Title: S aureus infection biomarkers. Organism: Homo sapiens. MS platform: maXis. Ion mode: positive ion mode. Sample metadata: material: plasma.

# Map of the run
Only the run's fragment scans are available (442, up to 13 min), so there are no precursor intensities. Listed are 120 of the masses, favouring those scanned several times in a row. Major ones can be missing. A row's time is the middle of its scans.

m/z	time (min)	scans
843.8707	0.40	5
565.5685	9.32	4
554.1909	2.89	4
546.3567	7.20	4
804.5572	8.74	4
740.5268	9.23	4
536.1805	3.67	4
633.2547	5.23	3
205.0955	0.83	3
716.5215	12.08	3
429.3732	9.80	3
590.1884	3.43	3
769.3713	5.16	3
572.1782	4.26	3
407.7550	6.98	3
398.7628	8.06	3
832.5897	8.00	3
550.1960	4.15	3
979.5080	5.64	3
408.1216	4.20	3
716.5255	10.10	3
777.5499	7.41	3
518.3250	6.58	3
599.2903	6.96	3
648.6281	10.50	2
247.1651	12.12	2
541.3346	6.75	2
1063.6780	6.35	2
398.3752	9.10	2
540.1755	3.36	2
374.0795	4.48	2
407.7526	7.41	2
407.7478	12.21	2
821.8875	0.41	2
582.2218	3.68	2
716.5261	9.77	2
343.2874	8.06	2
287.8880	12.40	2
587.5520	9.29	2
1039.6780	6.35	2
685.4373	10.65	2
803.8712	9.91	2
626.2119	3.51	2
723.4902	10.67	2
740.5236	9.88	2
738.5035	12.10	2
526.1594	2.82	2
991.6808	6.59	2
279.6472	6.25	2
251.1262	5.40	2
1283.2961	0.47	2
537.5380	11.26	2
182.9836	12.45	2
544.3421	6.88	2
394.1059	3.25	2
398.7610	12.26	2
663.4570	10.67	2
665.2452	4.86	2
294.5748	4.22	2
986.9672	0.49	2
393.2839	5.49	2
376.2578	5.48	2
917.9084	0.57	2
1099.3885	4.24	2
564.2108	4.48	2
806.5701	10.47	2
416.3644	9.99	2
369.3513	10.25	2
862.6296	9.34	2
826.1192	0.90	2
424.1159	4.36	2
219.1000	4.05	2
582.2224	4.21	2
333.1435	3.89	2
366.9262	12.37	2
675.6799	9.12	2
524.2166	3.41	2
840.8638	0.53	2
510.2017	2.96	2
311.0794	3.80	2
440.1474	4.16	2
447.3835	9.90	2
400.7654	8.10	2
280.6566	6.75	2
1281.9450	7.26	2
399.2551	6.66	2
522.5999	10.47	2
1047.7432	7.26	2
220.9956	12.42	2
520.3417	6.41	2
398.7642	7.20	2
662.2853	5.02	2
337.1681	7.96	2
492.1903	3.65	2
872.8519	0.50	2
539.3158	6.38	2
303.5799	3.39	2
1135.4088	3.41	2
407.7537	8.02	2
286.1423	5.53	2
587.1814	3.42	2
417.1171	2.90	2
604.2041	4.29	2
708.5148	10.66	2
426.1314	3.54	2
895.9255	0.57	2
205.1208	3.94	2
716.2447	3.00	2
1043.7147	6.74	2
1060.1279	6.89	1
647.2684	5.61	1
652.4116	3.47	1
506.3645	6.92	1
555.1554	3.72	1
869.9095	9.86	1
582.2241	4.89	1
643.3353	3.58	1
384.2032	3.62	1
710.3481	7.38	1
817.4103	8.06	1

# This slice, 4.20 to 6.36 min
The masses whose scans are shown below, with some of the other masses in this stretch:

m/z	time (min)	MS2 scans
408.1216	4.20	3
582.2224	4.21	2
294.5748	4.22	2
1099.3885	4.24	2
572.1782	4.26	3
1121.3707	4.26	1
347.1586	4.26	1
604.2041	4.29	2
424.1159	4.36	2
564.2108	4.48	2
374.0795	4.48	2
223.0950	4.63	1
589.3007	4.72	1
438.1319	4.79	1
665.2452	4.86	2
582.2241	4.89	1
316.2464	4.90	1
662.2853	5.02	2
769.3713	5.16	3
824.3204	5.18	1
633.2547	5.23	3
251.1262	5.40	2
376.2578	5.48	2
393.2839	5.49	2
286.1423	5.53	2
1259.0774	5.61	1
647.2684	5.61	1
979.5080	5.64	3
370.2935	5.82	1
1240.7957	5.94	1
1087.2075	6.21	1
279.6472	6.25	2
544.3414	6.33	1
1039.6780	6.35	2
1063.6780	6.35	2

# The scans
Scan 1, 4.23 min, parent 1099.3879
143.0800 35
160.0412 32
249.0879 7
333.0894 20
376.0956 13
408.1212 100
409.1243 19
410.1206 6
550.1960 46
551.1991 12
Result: Tentative composition C48H63N10O16S2+.
Peaks: 160.0412 = C6H10NO2S+; 143.0800 = C6H11N2O2+

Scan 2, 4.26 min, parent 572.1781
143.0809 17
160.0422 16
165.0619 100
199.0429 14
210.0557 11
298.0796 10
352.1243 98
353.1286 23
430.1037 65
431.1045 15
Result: Tentatively CCN1CCN(C(=O)NC(C(=O)NC(C(=O)OC)C2NC(C(=O)O)C(C)(C)S2)c2ccccc2)C(=O)C1=O or a related isomer (C24H31N5O8S, [M+Na]+).

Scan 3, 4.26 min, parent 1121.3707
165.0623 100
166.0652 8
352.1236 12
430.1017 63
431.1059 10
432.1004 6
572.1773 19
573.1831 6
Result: Appears at about the same time as scan 2, and together they fit one molecule, C24H31N5O8S, as [M+Na]+ there and [2M+Na]+ here. So this ion is probably C48H62N10NaO16S2+.

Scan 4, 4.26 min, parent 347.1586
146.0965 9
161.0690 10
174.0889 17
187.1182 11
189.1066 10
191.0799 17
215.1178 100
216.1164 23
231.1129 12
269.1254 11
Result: Tentative composition C18H23N2O5+. This scan alone may not settle the call.
Peaks: 269.1254 = C16H17N2O2+ (C2H6O3 lost); 231.1129 = C13H15N2O2+ (C5H8O3 lost); 215.1178 = C13H15N2O+ (C5H8O4 lost); 191.0799 = C10H11N2O2+ (C8H12O3 lost); 174.0889 = C11H12NO+ (C7H11NO4 lost); 161.0690 = C9H9N2O+ (C9H14O4 lost); 146.0965 = C10H12N+

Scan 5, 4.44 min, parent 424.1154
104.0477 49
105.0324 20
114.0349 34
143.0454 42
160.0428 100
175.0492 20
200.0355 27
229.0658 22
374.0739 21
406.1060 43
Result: C18H22N3O7S+; most likely C18H21N3O7S as [M+H]+. No structure assigned.
Peaks: 406.1060 = C18H20N3O6S+ (H2O lost); 374.0739 = C17H16N3O5S+; 200.0355 = C8H10NO3S+; 175.0492 = C9H7N2O2+; 160.0428 = C6H10NO2S+; 143.0454 = C5H7N2O3+; 105.0324 = C7H5O+; 104.0477 = C7H6N+

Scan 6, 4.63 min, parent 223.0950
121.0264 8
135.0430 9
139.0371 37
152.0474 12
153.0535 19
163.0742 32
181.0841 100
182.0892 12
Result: Ion formula C12H15O4+; adduct and structure open.
Peaks: 181.0841 = C10H13O3+ (C2H2O lost); 163.0742 = C10H11O2+ (C2H4O2 lost); 153.0535 = C8H9O3+ (C4H6O lost); 139.0371 = C7H7O3+ (C5H8O lost); 135.0430 = C8H7O2+ (C4H8O2 lost); 121.0264 = C7H5O2+ (C5H10O2 lost)

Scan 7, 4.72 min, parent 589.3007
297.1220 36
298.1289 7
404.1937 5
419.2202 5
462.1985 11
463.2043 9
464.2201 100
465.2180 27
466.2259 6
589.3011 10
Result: C33H41N4O6+; most likely C33H40N4O6 as [M+H]+. No structure assigned.
Chance of each structure for C33H40N4O6 [M+H]+: 0.47 CCC1=C(C)C(C=c2[nH]c(=Cc3[nH]c(CC4NC(=O)C(C)=C4CC)c(C)c3CCC(=O)O)c(CCC(=O)O)c2C)=NC1=O; 0.53 not listed
Peaks: 589.3011 = C33H41N4O6+ precursor; 465.2180 = C30H29N2O3+; 419.2202 = C27H31O4+ (C6H10N4O2 lost); 404.1937 = C24H26N3O3+ (C9H15NO3 lost); 297.1220 = C17H17N2O3+

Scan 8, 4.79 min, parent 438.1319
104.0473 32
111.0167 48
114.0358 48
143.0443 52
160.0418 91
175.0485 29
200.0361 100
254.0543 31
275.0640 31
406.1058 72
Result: C19H24N3O7S+; most likely C19H23N3O7S as [M+H]+. No structure assigned.
Peaks: 406.1058 = C18H20N3O6S+ (CH4O lost); 254.0543 = C13H8N3O3+; 200.0361 = C8H10NO3S+; 175.0485 = C9H7N2O2+; 160.0418 = C6H10NO2S+; 143.0443 = C5H7N2O3+; 114.0358 = C5H8NS+; 111.0167 = C4H3N2O2+; 104.0473 = C7H6N+

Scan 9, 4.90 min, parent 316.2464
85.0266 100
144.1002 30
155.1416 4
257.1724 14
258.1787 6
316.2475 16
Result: Tentative composition C17H34NO4+.
Peaks: 316.2475 = C17H34NO4+ precursor; 257.1724 = C14H25O4+ (C3H9N lost); 155.1416 = C10H19O+ (C7H15NO3 lost); 144.1002 = C7H14NO2+ (C10H20O2 lost); 85.0266 = C4H5O2+

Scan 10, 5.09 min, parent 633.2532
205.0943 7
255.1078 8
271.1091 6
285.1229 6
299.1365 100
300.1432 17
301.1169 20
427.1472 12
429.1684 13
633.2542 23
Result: Tentative composition C33H37N4O9+.
Peaks: 633.2542 = C33H37N4O9+ precursor; 429.1684 = C27H25O5+; 300.1432 = C14H22NO6+

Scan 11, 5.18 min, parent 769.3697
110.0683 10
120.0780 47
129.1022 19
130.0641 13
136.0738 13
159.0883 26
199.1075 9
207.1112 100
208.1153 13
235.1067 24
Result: Tentative composition C40H49N8O8+. This scan alone may not settle the call.
Peaks: 235.1067 = C12H15N2O3+; 199.1075 = C9H15N2O3+; 136.0738 = C8H10NO+; 130.0641 = C9H8N+; 129.1022 = C6H13N2O+

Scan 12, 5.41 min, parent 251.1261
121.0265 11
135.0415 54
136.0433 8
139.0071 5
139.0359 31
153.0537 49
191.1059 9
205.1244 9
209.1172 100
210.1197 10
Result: C14H19O4+; most likely C14H18O4 as [M+H]+. No structure assigned.
Peaks: 209.1172 = C12H17O3+ (C2H2O lost); 191.1059 = C12H15O2+ (C2H4O2 lost); 153.0537 = C8H9O3+ (C6H10O lost); 135.0415 = C8H7O2+ (C6H12O2 lost); 121.0265 = C7H5O2+ (C7H14O2 lost)

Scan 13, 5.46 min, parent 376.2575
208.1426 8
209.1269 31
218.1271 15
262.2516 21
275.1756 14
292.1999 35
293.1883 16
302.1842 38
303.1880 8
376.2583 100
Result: [M+H]+ of C21H33N3O3; best candidate, uncertain: CC(C)(C)C(=O)Nc1cc(NC(=O)C(C)(C)C)cc(NC(=O)C(C)(C)C)c1.
Chance of each structure for C21H33N3O3 [M+H]+: 0.69 CC(C)(C)C(=O)Nc1cc(NC(=O)C(C)(C)C)cc(NC(=O)C(C)(C)C)c1; 0.31 not listed
Peaks: 376.2583 = C21H34N3O3+ precursor; 302.1842 = C17H24N3O2+ (C4H10O lost); 292.1999 = C16H26N3O2+ (C5H8O lost); 275.1756 = C16H23N2O2+ (C5H11NO lost); 262.2516 = C18H32N+ (C3H2N2O3 lost); 218.1271 = C12H16N3O+ (C9H18O2 lost); 209.1269 = C11H17N2O2+ (C10H17NO lost); 208.1426 = C11H18N3O+ (C10H16O2 lost)

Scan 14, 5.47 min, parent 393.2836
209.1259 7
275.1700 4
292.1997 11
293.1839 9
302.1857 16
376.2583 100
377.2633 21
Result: Elutes with scan 13, and the two masses fit one molecule, C21H33N3O3, as [M+H]+ there and [M+NH4]+ here. [M+NH4]+ of C21H33N3O3; best candidate, uncertain: CC(C)(C)C(=O)Nc1cc(NC(=O)C(C)(C)C)cc(NC(=O)C(C)(C)C)c1. Class: Benzene and substituted derivatives.
Chance of each structure for C21H33N3O3 [M+NH4]+: 0.67 CC(C)(C)C(=O)Nc1cc(NC(=O)C(C)(C)C)cc(NC(=O)C(C)(C)C)c1; 0.05 N-[3,5-bis(2-methylbutanoylamino)phenyl]-2-methylbutanamide, CCC(C)C(=O)Nc1cc(NC(=O)C(C)CC)cc(NC(=O)C(C)CC)c1; 0.28 not listed
Peaks: 376.2583 = C21H34N3O3+ (NH3 lost); 293.1839 = C16H25N2O3+ (C5H12N2 lost); 292.1997 = C16H26N3O2+ (C5H11NO lost); 209.1259 = C11H17N2O2+ (C10H20N2O lost)

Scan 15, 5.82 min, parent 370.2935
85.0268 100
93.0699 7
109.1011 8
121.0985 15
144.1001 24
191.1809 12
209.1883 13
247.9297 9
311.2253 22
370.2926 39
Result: Tentatively the lipid CAR 14:1 (C21H40NO4, [M]+).
Peaks: 370.2926 = C21H40NO4+ precursor; 209.1883 = C14H25O+ (C7H15NO3 lost); 144.1001 = C7H14NO2+; 109.1011 = C8H13+; 93.0699 = C7H9+; 85.0268 = C4H5O2+

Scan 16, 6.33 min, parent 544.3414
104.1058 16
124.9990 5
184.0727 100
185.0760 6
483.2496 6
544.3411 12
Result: Probably LPC 20:4, C28H50NO7P, as [M+H]+.
Peaks: 544.3411 = C28H51NO7P+ precursor; 124.9990 = C2H6O4P+; 104.1058 = C5H14NO+

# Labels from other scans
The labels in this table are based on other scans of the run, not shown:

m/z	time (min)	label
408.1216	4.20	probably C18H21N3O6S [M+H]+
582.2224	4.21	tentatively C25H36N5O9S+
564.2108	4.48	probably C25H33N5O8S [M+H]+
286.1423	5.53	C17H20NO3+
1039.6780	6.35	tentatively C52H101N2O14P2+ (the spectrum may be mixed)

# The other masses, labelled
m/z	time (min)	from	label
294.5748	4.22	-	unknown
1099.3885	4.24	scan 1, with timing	probably [2M+H]+ of the molecule that gives 572.1782 (C24H31N5O8S)
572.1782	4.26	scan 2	tentatively CCN1CCN(C(=O)NC(C(=O)NC(C(=O)OC)C2NC(C(=O)O)C(C)(C)S2)c2ccccc2)C(=O)C1=O or an isomer, C24H31N5O8S [M+Na]+
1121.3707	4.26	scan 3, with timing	probably [2M+Na]+ of the molecule that gives 572.1782 (C24H31N5O8S)
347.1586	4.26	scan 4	tentatively C18H23N2O5+
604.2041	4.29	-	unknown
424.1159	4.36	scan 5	probably C18H21N3O7S [M+H]+
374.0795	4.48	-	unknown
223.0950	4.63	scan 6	C12H15O4+
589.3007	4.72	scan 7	probably C33H40N4O6 [M+H]+
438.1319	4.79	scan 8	probably C19H23N3O7S [M+H]+
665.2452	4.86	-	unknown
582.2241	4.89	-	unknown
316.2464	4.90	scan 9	tentatively C17H34NO4+
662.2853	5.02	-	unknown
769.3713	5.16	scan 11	tentatively C40H49N8O8+
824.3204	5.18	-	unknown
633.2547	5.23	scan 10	tentatively C33H37N4O9+
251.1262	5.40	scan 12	probably C14H18O4 [M+H]+
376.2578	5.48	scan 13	tentatively CC(C)(C)C(=O)Nc1cc(NC(=O)C(C)(C)C)cc(NC(=O)C(C)(C)C)c1, C21H33N3O3 [M+H]+, usually a lab contaminant
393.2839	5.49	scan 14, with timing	probably [M+NH4]+ of the molecule that gives 376.2578 (C21H33N3O3), usually a lab contaminant
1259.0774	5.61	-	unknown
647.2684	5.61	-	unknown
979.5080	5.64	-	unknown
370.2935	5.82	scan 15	tentatively CAR 14:1, C21H40NO4 [M]+
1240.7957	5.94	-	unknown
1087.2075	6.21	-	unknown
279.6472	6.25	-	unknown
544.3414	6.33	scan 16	likely LPC 20:4, C28H50NO7P [M+H]+
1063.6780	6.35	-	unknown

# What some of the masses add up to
- At 4.26 min, 3 masses probably come from one molecule, tentatively CCN1CCN(C(=O)NC(C(=O)NC(C(=O)OC)C2NC(C(=O)O)C(C)(C)S2)c2ccccc2)C(=O)C1=O or an isomer (C24H31N5O8S): 572.1782 [M+Na]+, 1099.3885 [2M+H]+ and 1121.3707 [2M+Na]+.
- At 5.48 min, 2 masses probably come from one molecule, tentatively CC(C)(C)C(=O)Nc1cc(NC(=O)C(C)(C)C)cc(NC(=O)C(C)(C)C)c1 (C21H33N3O3), usually a lab contaminant: 376.2578 [M+H]+ and 393.2839 [M+NH4]+.